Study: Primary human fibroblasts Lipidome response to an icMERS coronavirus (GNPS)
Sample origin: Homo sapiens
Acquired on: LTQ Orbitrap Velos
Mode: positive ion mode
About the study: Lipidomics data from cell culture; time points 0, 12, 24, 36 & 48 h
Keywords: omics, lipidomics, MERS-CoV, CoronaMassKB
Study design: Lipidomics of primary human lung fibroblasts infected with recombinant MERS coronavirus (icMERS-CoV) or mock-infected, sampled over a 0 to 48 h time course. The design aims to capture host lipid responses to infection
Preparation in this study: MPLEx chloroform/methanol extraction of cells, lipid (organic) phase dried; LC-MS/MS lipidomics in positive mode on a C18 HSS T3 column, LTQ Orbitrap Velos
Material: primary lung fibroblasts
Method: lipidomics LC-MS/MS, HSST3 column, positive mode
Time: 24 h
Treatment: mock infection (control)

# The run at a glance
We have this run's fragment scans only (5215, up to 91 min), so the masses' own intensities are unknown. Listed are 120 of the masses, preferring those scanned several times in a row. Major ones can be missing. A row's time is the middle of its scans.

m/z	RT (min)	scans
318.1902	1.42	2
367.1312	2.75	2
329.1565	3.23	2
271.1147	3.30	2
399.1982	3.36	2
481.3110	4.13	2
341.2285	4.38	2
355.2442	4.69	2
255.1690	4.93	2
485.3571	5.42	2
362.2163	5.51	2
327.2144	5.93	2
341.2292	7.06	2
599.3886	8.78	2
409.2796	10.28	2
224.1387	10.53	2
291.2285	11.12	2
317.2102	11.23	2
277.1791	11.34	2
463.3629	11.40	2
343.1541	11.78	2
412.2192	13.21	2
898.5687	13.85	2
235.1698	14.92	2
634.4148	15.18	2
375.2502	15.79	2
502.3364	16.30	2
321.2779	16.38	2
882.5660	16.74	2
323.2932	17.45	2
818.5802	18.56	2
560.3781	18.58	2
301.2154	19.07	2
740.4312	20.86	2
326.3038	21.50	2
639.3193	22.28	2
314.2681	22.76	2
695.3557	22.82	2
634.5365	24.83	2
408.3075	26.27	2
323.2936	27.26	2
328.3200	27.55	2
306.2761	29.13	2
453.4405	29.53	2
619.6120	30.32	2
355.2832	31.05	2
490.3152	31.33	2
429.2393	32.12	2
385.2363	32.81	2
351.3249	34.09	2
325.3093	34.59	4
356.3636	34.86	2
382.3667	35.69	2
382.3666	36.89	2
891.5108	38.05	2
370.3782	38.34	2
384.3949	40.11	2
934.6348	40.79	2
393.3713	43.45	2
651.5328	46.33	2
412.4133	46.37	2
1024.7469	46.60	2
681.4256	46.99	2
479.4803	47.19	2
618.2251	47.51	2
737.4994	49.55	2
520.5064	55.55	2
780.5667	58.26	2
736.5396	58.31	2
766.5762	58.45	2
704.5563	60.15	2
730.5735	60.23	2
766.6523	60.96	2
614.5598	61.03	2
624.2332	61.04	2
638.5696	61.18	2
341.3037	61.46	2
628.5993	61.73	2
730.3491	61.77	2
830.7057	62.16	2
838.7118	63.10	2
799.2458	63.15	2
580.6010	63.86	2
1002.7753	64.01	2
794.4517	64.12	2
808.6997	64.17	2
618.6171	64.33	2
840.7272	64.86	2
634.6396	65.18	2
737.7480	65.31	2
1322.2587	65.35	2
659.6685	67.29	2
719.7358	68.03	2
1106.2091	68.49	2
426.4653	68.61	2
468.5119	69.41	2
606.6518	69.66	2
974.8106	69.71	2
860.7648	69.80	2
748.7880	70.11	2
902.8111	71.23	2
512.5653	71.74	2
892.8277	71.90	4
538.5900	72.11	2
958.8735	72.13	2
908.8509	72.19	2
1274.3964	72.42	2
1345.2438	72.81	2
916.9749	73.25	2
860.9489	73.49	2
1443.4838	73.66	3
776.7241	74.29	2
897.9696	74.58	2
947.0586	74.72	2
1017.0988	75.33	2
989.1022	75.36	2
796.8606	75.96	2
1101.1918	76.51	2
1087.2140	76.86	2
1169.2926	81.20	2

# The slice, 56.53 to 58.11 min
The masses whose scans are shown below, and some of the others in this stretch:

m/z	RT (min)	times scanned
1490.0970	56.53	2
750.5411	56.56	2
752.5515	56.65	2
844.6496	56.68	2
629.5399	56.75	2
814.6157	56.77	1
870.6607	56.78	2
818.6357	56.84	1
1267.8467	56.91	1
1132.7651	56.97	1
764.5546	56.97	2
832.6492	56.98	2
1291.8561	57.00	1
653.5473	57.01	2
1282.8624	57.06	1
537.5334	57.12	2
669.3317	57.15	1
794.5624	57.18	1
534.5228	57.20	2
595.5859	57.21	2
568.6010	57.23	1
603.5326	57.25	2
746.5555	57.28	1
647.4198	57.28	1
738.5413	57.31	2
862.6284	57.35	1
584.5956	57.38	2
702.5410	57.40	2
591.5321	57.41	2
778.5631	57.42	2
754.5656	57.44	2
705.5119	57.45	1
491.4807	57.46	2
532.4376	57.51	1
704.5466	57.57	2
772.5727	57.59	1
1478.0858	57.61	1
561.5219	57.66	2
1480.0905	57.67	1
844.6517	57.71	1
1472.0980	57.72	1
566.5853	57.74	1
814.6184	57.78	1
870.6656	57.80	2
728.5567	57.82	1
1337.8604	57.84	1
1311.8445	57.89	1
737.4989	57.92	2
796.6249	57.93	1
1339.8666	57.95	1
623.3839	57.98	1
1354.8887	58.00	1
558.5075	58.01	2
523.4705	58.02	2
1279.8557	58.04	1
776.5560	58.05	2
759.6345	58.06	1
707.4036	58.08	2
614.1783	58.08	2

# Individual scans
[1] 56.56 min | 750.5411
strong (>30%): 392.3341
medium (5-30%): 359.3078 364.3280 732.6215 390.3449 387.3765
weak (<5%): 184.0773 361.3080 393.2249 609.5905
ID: Ion formula probably C43H77NO7P+. A better scan would help confirm this.

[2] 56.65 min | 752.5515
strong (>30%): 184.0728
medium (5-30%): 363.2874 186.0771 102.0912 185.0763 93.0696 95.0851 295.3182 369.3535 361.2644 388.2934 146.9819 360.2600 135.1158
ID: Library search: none. Formula: undetermined. Small ions: 135.1158 C10H15+, 102.0912 C5H12NO+, 95.0851 C7H11+, 93.0696 C7H9+.

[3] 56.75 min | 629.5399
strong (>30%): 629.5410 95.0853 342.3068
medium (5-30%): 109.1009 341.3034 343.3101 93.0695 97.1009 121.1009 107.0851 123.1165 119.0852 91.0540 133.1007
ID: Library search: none. Formula: undetermined. Small ions: 133.1007 C10H13+, 123.1165 C9H15+, 121.1009 C9H13+, 119.0852 C9H11+, 109.1009 C8H13+, 107.0851 C8H11+, 97.1009 C7H13+, 95.0853 C7H11+, 93.0695 C7H9+, 91.0540 C7H7+.

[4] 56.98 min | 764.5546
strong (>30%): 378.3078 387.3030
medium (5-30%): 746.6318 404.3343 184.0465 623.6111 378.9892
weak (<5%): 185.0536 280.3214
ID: Ion formula probably C44H79NO7P+. A better scan would help confirm this.

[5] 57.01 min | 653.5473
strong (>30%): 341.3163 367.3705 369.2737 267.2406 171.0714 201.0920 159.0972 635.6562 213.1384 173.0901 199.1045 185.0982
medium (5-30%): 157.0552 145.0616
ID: Ion formula C43H73O4+; adduct and structure open. A better scan would help confirm this. Some main peaks are unassigned, so the spectrum may be mixed.

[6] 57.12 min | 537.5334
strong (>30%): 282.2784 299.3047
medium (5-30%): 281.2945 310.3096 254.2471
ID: Likely formula C34H68N2O2 ([M+H]+, ion C34H69N2O2+). Class: Fatty Acyls.
Assigned peaks:
310.3096 C20H40NO+
299.3047 C18H39N2O+
282.2784 C18H36NO+
281.2945 C18H37N2+
254.2471 C16H32NO+

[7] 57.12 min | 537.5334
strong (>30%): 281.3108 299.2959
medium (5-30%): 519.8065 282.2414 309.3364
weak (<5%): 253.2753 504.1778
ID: Ion formula C34H69N2O2+; adduct and structure open. A better scan would help confirm this. Some main peaks are unassigned, so the spectrum may be mixed.

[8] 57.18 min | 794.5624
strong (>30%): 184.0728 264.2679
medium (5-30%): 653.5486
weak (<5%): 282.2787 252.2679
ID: Ion formula C45H81NO8P+; adduct and structure open. Class: Glycerophospholipids.
Assigned peaks:
653.5486 C43H73O4+
264.2679 C18H34N+
184.0728 C5H15NO4P+

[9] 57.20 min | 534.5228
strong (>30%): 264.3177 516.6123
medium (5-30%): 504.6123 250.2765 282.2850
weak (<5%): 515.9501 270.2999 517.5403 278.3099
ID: Ion formula C35H68NO2+; adduct and structure open. A better scan would help confirm this. Some main peaks are unassigned, so the spectrum may be mixed.

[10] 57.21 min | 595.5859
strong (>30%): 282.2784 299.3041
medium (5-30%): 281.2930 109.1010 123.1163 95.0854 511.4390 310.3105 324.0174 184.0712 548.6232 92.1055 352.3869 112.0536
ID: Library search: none. Formula candidates: C36H75N4O2+, score 0.23. Small ions: 123.1163 C9H15+, 109.1010 C8H13+, 95.0854 C7H11+.

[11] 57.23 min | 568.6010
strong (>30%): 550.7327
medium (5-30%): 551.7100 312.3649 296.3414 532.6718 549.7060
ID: Ion formula C37H78NO2+; adduct and structure open. A better scan would help confirm this.

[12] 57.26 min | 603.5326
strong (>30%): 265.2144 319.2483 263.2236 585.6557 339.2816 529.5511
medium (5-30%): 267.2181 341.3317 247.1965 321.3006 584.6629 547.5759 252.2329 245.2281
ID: Ion formula probably C39H71O4+.

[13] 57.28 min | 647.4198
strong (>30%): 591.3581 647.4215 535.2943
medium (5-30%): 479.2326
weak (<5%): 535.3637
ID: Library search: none. Formula candidates: C30H63O14+, score 0.75. The first would be C30H62O14 as [M+H]+. If C30H63O14+: fragments: 591.3581 C26H55O14+, 535.2943 C22H47O14+, 479.2326 C18H39O14+. Mass differences fit C4H8 to 591.3581.

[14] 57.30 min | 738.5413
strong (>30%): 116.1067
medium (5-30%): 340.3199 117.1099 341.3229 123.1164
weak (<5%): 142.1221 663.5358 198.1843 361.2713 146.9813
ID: Ion formula probably C42H77NO7P+. Class: Glycerophospholipids. A better scan would help confirm this.
Assigned peaks:
340.3199 C21H42NO2+
142.1221 C8H16NO+
123.1164 C9H15+
116.1067 C6H14NO+

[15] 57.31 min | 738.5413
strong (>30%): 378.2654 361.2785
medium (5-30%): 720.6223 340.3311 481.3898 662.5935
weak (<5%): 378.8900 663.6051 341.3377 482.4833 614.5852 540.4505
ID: Ion formula probably C42H77NO7P+. Class: Glycerophospholipids.

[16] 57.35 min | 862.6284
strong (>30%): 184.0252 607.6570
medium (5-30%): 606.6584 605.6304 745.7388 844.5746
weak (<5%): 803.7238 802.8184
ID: Ion formula probably C50H89NO8P+.

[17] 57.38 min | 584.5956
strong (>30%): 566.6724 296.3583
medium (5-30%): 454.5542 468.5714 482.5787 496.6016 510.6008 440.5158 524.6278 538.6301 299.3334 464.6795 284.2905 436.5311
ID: Reads as inorganic or metal-containing ion.

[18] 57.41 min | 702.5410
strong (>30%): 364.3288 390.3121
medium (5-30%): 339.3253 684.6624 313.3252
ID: Ion formula C39H77NO7P+; adduct and structure open. A better scan would help confirm this.

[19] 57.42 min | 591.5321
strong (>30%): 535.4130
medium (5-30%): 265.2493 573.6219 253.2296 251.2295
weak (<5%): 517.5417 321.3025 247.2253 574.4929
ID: Ion formula probably C38H71O4+. Some main peaks are unassigned, so the spectrum may be mixed.

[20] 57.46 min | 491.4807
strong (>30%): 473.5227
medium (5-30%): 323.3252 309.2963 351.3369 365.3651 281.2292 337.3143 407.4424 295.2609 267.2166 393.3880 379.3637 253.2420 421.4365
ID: Ion formula probably C33H63O2+. A better scan would help confirm this. Some main peaks are unassigned, so the spectrum may be mixed.

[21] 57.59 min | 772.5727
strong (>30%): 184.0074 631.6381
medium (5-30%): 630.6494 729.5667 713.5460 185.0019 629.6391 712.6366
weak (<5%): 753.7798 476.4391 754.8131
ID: Ion formula probably C43H81NO8P+. What was isolated is the M+2 isotope of that ion.

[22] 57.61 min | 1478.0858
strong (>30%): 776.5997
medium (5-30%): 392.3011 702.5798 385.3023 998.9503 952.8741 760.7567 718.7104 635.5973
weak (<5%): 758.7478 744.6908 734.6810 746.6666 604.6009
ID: Ion formula probably C82H156N2NaO14P2+. Another ion of the same compound would help confirm this. Some main peaks are unassigned, so the spectrum may be mixed.

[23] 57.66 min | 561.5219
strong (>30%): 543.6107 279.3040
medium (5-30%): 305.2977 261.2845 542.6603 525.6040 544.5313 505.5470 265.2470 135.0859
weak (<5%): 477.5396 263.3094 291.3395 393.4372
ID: Ion formula probably C37H69O3+. A better scan would help confirm this.

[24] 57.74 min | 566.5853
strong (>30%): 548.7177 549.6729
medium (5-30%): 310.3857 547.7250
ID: Reads as inorganic or metal-containing ion.

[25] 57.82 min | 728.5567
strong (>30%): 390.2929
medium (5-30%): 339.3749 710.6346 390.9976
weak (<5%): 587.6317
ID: Tentatively the lipid PE 36:1 (C41H80NO8P, [M+H-H2O]+). A better scan would help confirm this.

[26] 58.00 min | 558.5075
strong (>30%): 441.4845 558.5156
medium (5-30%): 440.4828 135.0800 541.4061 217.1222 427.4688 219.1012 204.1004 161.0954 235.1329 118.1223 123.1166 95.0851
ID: Ion formula probably C33H68NO5+. A better scan would help confirm this.

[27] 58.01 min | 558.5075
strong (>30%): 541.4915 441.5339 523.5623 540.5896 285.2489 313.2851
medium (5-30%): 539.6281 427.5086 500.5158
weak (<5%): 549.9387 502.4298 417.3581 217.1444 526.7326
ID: Ion formula probably C33H68NO5+. Some main peaks are unassigned, so the spectrum may be mixed.

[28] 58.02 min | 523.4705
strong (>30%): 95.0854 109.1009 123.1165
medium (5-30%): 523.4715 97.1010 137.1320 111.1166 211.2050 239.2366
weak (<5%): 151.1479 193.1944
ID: Ion formula probably C33H63O4+.
Assigned peaks:
523.4715 precursor
239.2366 C16H31O+
211.2050 C14H27O+
151.1479 C11H19+
137.1320 C10H17+
123.1165 C9H15+
111.1166 C8H15+
109.1009 C8H13+
97.1010 C7H13+
95.0854 C7H11+

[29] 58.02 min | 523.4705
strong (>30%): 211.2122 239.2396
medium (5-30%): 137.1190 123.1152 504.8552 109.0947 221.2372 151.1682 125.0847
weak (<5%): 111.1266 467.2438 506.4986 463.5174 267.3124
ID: Ion formula C33H63O4+; adduct and structure open. A better scan would help confirm this.

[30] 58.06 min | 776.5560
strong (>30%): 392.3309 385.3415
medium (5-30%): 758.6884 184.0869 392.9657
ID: Ion formula C45H79NO7P+; adduct and structure open. Class: Glycerophospholipids. A better scan would help confirm this.
Assigned peaks:
392.3309 C28H42N+

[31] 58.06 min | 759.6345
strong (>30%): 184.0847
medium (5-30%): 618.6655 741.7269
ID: Tentatively the lipid SM 38:1;O2 (C43H87N2O6P, [M+H]+).

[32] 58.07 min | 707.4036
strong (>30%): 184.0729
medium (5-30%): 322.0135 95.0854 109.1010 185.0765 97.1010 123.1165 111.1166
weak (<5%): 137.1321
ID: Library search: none. Formula: undetermined. Small ions: 123.1165 C9H15+, 111.1166 C8H15+, 109.1010 C8H13+, 97.1010 C7H13+, 95.0854 C7H11+.

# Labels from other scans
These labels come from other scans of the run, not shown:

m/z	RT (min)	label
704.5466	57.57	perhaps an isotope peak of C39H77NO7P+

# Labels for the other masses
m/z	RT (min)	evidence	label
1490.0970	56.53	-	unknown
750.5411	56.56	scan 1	tentatively C43H77NO7P+
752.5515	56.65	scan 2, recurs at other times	unknown (perhaps background, or a peak's tail)
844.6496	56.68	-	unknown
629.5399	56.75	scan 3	unknown
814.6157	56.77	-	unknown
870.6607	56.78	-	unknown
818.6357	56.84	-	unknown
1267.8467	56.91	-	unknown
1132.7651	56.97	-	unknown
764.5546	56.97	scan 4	tentatively C44H79NO7P+
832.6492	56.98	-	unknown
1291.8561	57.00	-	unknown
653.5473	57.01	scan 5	probably C43H73O4+ (the spectrum may be mixed)
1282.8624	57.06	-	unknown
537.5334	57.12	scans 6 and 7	probably C34H68N2O2 [M+H]+
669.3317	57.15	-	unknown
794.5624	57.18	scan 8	C45H81NO8P+
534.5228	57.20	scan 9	probably C35H68NO2+ (the spectrum may be mixed)
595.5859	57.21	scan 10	unknown
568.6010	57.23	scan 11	probably C37H78NO2+
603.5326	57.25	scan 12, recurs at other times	tentatively C39H71O4+ (perhaps background, or a peak's tail)
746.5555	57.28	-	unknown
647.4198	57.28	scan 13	unknown
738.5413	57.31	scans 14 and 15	tentatively C42H77NO7P+
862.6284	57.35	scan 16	tentatively C50H89NO8P+
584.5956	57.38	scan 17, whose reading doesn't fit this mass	unknown
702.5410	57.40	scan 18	probably C39H77NO7P+
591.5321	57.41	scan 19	tentatively C38H71O4+ (the spectrum may be mixed)
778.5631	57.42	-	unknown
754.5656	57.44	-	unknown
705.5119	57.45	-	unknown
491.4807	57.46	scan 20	tentatively C33H63O2+ (the spectrum may be mixed)
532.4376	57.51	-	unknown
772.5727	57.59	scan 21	perhaps an isotope peak of C43H81NO8P+
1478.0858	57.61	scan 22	tentatively C82H156N2NaO14P2+ (the spectrum may be mixed)
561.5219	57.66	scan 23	tentatively C37H69O3+
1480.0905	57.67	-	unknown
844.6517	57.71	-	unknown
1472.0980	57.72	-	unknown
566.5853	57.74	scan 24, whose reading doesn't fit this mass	unknown
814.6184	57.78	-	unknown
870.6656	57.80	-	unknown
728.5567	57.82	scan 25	tentatively PE 36:1, C41H80NO8P [M+H-H2O]+
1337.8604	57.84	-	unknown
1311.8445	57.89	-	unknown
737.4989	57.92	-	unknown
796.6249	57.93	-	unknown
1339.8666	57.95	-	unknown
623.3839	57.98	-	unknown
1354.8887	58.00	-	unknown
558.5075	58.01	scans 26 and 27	tentatively C33H68NO5+
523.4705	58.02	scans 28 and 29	tentatively C33H63O4+
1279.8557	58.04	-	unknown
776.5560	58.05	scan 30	probably C45H79NO7P+
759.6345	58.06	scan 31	tentatively SM 38:1;O2, C43H87N2O6P [M+H]+
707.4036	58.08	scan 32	unknown
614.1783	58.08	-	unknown